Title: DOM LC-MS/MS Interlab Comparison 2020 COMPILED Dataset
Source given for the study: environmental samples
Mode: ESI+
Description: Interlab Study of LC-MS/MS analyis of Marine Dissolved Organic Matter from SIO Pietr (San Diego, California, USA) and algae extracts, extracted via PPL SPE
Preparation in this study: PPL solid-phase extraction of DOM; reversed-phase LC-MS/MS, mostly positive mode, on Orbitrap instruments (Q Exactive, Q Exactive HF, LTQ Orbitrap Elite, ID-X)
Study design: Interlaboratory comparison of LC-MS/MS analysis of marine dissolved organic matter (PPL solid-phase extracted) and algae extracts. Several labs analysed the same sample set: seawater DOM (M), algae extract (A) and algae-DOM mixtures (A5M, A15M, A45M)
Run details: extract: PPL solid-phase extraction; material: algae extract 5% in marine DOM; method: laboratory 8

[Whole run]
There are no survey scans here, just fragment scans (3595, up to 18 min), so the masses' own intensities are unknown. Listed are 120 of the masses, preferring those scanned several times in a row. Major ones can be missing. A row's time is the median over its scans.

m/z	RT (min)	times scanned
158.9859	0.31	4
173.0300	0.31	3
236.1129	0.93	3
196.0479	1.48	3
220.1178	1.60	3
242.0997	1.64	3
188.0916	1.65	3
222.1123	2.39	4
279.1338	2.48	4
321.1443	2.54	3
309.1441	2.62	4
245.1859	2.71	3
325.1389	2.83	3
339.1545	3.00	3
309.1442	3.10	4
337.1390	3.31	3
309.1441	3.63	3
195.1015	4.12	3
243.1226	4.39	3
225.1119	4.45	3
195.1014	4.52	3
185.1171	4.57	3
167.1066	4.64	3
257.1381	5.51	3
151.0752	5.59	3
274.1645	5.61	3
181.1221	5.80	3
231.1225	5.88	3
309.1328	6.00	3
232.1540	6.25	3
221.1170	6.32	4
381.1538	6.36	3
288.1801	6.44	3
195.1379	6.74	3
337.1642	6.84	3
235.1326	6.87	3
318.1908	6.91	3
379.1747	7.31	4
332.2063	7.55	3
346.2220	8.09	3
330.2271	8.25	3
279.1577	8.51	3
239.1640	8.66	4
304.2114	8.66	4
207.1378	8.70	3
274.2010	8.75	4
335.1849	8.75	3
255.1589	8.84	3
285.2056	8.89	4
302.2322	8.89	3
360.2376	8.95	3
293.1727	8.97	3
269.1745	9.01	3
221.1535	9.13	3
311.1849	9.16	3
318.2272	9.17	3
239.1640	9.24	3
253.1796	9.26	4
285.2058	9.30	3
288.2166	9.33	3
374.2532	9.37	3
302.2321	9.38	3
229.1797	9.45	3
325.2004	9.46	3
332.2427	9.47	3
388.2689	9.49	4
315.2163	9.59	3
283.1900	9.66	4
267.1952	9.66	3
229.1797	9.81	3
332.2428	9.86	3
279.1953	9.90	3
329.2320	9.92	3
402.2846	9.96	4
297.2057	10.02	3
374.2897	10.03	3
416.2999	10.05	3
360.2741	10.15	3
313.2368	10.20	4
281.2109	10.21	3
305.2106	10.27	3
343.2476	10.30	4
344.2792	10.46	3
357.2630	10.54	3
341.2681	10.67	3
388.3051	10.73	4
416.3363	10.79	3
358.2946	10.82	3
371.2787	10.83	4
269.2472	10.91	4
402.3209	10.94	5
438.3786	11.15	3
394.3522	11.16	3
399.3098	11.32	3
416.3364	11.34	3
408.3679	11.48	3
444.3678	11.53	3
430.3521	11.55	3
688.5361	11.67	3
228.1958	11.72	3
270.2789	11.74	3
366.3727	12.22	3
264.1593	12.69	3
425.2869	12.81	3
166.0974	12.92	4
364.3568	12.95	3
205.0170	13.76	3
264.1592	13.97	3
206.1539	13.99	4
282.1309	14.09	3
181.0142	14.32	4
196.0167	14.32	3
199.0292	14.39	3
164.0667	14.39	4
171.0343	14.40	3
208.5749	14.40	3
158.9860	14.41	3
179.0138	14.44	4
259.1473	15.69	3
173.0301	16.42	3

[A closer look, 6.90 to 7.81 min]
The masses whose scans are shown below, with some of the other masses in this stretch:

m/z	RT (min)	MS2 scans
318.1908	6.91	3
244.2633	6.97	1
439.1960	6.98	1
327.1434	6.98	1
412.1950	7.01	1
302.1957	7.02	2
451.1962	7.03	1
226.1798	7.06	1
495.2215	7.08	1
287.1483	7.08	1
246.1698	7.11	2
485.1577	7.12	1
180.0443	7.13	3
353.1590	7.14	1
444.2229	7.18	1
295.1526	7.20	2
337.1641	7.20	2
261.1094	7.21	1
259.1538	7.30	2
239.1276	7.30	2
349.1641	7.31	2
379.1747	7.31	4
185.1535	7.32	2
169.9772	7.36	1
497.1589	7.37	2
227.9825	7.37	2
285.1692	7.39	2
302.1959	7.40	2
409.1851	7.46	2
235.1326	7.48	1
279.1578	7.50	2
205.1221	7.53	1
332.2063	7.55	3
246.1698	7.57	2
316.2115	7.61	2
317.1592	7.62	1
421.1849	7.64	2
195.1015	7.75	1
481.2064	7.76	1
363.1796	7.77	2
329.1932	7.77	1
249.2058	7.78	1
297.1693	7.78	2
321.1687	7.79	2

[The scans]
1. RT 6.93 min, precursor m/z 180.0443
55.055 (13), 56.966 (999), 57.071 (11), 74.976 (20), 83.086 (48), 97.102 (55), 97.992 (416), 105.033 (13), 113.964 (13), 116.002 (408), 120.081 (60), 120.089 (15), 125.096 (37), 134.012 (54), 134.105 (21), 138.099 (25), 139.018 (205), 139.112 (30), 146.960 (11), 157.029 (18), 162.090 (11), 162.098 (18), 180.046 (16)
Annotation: Probably not a sample metabolite as such: calcium adduct ion, CaC6H10N3O+. (p = 0.90)

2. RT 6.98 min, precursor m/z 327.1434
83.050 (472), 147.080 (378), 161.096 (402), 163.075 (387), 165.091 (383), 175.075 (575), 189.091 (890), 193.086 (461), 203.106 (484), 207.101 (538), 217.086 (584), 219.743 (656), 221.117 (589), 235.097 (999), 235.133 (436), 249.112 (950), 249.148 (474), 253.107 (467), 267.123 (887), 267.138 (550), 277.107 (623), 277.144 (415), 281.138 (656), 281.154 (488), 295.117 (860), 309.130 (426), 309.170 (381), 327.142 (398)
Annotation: The ion is C16H23O7+. (p = 1.00).
Annotated peaks:
83.050 C5H7O+
147.080 C10H11O+
161.096 C11H13O+
163.075 C10H11O2+
165.091 C10H13O2+
175.075 C11H11O2+
189.091 C12H13O2+
193.086 C11H13O3+
203.106 C13H15O2+
207.101 C12H15O3+
217.086 C13H13O3+
221.117 C13H17O3+
235.097 C13H15O4+
235.133 C14H19O3+
249.112 C14H17O4+
249.148 C15H21O3+
253.107 C13H17O5+
267.123 C14H19O5+
277.107 C15H17O5+
281.138 C15H21O5+
327.142 precursor

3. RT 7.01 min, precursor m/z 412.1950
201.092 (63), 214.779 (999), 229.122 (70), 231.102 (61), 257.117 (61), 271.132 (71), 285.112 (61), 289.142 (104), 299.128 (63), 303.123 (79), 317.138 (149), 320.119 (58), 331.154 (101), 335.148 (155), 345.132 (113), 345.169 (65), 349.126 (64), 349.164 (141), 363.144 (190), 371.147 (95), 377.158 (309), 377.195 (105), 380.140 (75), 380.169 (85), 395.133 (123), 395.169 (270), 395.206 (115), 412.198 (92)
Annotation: Best ion formula, uncertain: C20H30NO8+. A better scan would help confirm this.

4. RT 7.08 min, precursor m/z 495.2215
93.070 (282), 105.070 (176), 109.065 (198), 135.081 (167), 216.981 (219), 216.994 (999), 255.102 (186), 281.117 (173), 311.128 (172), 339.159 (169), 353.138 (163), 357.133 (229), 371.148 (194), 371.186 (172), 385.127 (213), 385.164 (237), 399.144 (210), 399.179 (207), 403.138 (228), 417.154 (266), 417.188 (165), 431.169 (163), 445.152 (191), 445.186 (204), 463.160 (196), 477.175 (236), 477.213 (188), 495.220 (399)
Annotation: Losses from the precursor: H2O to 477.213. By mass alone: 135.081 C9H11O+, 109.065 C7H9O+, 105.070 C8H9+, 93.070 C7H9+.

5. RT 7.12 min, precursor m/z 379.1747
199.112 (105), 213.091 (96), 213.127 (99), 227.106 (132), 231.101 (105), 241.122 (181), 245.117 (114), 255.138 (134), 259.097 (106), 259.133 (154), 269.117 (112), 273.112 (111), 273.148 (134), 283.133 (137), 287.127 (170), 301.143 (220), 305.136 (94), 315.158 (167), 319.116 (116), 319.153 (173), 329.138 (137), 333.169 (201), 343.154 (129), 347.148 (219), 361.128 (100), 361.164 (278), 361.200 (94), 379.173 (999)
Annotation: Losses from the precursor: H2O to 361.164, 2 H2O to 343.154, CH2O2 to 333.169, C2H4O2 to 319.153.

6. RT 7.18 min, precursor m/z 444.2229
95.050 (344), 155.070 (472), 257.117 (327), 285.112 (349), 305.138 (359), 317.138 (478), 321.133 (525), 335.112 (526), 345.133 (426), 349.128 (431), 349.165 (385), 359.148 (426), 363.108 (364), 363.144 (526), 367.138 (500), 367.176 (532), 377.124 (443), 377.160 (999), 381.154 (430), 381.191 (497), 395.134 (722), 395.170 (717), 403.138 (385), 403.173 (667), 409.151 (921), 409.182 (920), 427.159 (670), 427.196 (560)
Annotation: The ion is C21H34NO9+. A better scan would help confirm this.

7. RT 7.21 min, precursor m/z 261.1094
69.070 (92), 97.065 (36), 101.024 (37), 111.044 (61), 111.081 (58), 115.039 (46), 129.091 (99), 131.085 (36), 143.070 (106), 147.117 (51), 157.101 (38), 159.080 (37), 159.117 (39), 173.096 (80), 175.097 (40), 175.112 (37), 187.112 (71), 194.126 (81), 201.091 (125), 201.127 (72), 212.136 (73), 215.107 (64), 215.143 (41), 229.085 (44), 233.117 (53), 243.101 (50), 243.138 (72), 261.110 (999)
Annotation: The ion is C13H18NaO4+. This ion alone may not settle the call. (p = 0.97).
Annotated peaks:
69.070 C5H9+
97.065 C6H9O+
101.024 C4H5O3+
111.044 C6H7O2+
111.081 C7H11O+
115.039 C5H7O3+
129.091 C7H13O2+
131.085 C10H11+
143.070 C7H11O3+
147.117 C11H15+
157.101 C12H13+
159.080 C11H11O+
159.117 C12H15+
173.096 C12H13O+
175.097 C8H15O4+
175.112 C12H15O+
187.112 C13H15O+
201.091 C13H13O2+
229.085 C12H14NaO3+
261.110 precursor

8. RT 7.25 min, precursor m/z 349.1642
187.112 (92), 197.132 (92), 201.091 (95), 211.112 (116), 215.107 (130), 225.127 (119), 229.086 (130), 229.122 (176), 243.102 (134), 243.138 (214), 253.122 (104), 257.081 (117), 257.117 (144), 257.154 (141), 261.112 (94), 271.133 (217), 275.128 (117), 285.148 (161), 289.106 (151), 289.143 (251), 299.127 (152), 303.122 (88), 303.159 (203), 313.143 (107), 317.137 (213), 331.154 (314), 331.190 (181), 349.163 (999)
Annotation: Losses from the precursor: H2O to 331.154, CH2O2 to 303.159, C2H4O2 to 289.143, CH2O2 + H2O to 285.148.

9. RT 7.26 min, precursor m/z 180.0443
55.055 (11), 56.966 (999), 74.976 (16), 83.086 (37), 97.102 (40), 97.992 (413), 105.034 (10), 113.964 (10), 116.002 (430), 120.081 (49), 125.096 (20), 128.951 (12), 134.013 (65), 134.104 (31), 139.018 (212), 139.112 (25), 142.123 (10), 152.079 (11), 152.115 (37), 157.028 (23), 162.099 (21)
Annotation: Probably not a sample metabolite as such: calcium adduct ion, CaC6H10N3O+. (p = 0.90)

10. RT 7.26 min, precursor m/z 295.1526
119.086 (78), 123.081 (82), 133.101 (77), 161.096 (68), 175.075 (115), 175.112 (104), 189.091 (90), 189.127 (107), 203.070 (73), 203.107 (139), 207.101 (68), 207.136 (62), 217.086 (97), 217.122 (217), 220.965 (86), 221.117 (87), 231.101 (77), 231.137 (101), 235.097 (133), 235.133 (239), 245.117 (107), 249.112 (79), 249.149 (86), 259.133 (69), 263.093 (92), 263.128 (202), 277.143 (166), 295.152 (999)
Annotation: Losses from the precursor: H2O to 277.143, CH4O to 263.128, C2H4O2 to 235.133, CH2O2 + H2O to 231.137. By mass alone: 161.096 C11H13O+, 133.101 C10H13+, 123.081 C8H11O+, 119.086 C9H11+. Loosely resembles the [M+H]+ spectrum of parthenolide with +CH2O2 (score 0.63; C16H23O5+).

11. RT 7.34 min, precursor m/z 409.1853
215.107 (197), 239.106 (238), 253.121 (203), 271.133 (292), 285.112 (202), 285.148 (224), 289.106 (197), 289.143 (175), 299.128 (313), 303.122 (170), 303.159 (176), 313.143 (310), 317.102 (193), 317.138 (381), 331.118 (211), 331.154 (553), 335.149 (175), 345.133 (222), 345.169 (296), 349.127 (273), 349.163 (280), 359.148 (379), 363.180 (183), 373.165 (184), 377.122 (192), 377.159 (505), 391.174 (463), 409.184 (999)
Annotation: Losses from the precursor: CH4O to 377.159, 2 H2O to 373.165, CH2O2 to 363.180, CH2O2 + H2O to 345.169.

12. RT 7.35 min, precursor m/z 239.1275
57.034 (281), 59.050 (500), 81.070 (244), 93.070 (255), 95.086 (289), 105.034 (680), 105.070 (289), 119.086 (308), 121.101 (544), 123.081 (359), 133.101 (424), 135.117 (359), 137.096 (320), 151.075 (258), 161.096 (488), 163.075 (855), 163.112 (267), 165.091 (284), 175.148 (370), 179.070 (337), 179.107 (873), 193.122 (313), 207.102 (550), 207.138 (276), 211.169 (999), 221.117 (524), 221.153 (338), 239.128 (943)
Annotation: Ion C13H19O4+, likely [M+H]+ of C13H18O4; structure open. (p = 0.94).
Annotated peaks:
57.034 C3H5O+
59.050 C3H7O+
81.070 C6H9+
93.070 C7H9+
95.086 C7H11+
105.034 C7H5O+
105.070 C8H9+
119.086 C9H11+
121.101 C9H13+
123.081 C8H11O+
133.101 C10H13+
135.117 C10H15+
137.096 C9H13O+
151.075 C9H11O2+
161.096 C11H13O+
163.075 C10H11O2+
163.112 C11H15O+
165.091 C10H13O2+
179.070 C10H11O3+
179.107 C11H15O2+
193.122 C12H17O2+
207.102 C12H15O3+
221.117 C13H17O3+
239.128 precursor

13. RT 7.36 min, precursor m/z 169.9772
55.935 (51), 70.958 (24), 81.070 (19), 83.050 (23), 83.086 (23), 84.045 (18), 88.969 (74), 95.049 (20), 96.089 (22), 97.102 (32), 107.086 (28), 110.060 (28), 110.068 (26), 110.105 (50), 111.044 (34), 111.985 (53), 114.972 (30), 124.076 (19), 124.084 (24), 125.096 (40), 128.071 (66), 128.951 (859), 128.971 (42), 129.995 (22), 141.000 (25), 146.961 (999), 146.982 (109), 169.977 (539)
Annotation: Reads as inorganic or metal-containing ion. (p = 0.80)

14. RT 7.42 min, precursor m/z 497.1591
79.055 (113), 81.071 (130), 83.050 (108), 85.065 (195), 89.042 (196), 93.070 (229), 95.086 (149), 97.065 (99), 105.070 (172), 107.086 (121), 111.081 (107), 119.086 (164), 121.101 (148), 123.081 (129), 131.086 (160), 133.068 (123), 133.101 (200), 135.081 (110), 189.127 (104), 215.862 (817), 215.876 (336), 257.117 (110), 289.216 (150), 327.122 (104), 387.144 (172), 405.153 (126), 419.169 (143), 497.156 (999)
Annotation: By mass alone: 135.081 C9H11O+, 133.101 C10H13+, 131.086 C10H11+, 123.081 C8H11O+, 121.101 C9H13+, 119.086 C9H11+, 111.081 C7H11O+, 107.086 C8H11+, 105.070 C8H9+, 97.065 C6H9O+, 95.086 C7H11+, 93.070 C7H9+, 85.065 C5H9O+, 83.050 C5H7O+, 79.055 C6H7+.

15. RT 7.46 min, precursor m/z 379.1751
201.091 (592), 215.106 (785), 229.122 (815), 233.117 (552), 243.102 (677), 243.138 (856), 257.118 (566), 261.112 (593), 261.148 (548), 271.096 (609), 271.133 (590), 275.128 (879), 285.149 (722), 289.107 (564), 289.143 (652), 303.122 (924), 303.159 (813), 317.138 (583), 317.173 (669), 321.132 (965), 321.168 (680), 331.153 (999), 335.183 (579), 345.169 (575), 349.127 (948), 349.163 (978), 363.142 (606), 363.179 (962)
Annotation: Ion C20H27O7+, likely [M+H]+ of C20H26O7; structure open. (p = 0.84).
Annotated peaks:
201.091 C13H13O2+
215.106 C14H15O2+
229.122 C15H17O2+
233.117 C14H17O3+
243.102 C15H15O3+
243.138 C16H19O2+
257.118 C16H17O3+
261.112 C15H17O4+
261.148 C16H21O3+
271.133 C17H19O3+
275.128 C16H19O4+
285.149 C18H21O3+
289.143 C17H21O4+

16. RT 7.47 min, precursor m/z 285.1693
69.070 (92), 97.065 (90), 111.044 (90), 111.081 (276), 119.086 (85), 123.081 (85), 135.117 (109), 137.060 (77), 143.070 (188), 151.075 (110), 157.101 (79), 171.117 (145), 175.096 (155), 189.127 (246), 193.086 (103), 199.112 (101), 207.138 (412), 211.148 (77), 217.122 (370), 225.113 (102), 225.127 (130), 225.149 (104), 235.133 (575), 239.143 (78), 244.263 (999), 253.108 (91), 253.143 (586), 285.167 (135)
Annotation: The ion is C15H25O5+. (p = 1.00).
Annotated peaks:
69.070 C5H9+
97.065 C6H9O+
111.044 C6H7O2+
111.081 C7H11O+
119.086 C9H11+
123.081 C8H11O+
135.117 C10H15+
137.060 C8H9O2+
143.070 C7H11O3+
151.075 C9H11O2+
157.101 C12H13+
171.117 C13H15+
175.096 C8H15O4+
189.127 C13H17O+
199.112 C14H15O+
207.138 C13H19O2+
217.122 C14H17O2+
225.113 C12H17O4+
225.149 C13H21O3+
235.133 C14H19O3+
253.143 C14H21O4+
285.167 precursor

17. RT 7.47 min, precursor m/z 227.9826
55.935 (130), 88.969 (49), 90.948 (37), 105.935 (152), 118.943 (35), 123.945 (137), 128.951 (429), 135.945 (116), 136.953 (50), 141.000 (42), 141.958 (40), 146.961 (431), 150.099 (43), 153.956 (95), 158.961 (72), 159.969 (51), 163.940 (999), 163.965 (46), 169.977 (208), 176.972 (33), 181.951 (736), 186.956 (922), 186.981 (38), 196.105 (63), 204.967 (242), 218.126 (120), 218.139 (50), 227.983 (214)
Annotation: Reads as inorganic or metal-containing ion. (p = 0.80)

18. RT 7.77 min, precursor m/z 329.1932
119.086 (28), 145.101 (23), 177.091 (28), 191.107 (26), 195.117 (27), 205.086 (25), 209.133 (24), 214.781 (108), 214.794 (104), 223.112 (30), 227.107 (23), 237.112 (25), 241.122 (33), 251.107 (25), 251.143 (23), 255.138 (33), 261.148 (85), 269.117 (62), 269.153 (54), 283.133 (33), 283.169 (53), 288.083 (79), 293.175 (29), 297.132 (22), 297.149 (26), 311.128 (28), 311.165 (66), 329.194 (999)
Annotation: By mass alone: 145.101 C11H13+, 119.086 C9H11+.

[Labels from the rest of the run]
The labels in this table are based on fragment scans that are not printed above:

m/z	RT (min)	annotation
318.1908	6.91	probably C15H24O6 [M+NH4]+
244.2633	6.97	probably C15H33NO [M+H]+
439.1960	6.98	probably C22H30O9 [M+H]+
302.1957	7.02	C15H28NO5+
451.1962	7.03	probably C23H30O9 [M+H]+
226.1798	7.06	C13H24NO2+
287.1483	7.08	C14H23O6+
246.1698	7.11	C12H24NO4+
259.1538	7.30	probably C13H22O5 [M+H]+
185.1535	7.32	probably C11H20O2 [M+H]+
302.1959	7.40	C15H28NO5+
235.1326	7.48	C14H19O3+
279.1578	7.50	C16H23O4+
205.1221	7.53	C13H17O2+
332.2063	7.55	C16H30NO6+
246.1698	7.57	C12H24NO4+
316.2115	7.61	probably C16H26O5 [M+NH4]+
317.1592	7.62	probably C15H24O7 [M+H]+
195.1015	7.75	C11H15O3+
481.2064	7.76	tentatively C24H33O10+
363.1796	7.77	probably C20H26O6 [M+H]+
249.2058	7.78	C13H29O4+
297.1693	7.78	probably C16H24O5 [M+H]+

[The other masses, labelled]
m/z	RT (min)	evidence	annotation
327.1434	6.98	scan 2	C16H23O7+
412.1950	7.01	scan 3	tentatively C20H30NO8+
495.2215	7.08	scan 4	unassigned
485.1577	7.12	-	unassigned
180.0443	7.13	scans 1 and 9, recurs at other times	probably a calcium adduct ion (perhaps background, or a peak's tail)
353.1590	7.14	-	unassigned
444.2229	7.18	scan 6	probably C21H34NO9+
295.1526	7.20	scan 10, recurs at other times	unassigned (perhaps background, or a peak's tail)
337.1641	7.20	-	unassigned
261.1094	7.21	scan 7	probably C13H18NaO4+
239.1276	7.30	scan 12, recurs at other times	probably C13H18O4 [M+H]+ (perhaps background, or a peak's tail)
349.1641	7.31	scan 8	unassigned
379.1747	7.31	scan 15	probably C20H26O7 [M+H]+
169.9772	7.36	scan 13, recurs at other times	probably an inorganic or metal-containing ion (perhaps background, or a peak's tail)
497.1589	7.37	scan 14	unassigned
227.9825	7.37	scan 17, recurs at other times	probably an inorganic or metal-containing ion (perhaps background, or a peak's tail)
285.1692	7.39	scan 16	C15H25O5+
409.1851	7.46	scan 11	unassigned
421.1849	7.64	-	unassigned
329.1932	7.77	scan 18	unassigned
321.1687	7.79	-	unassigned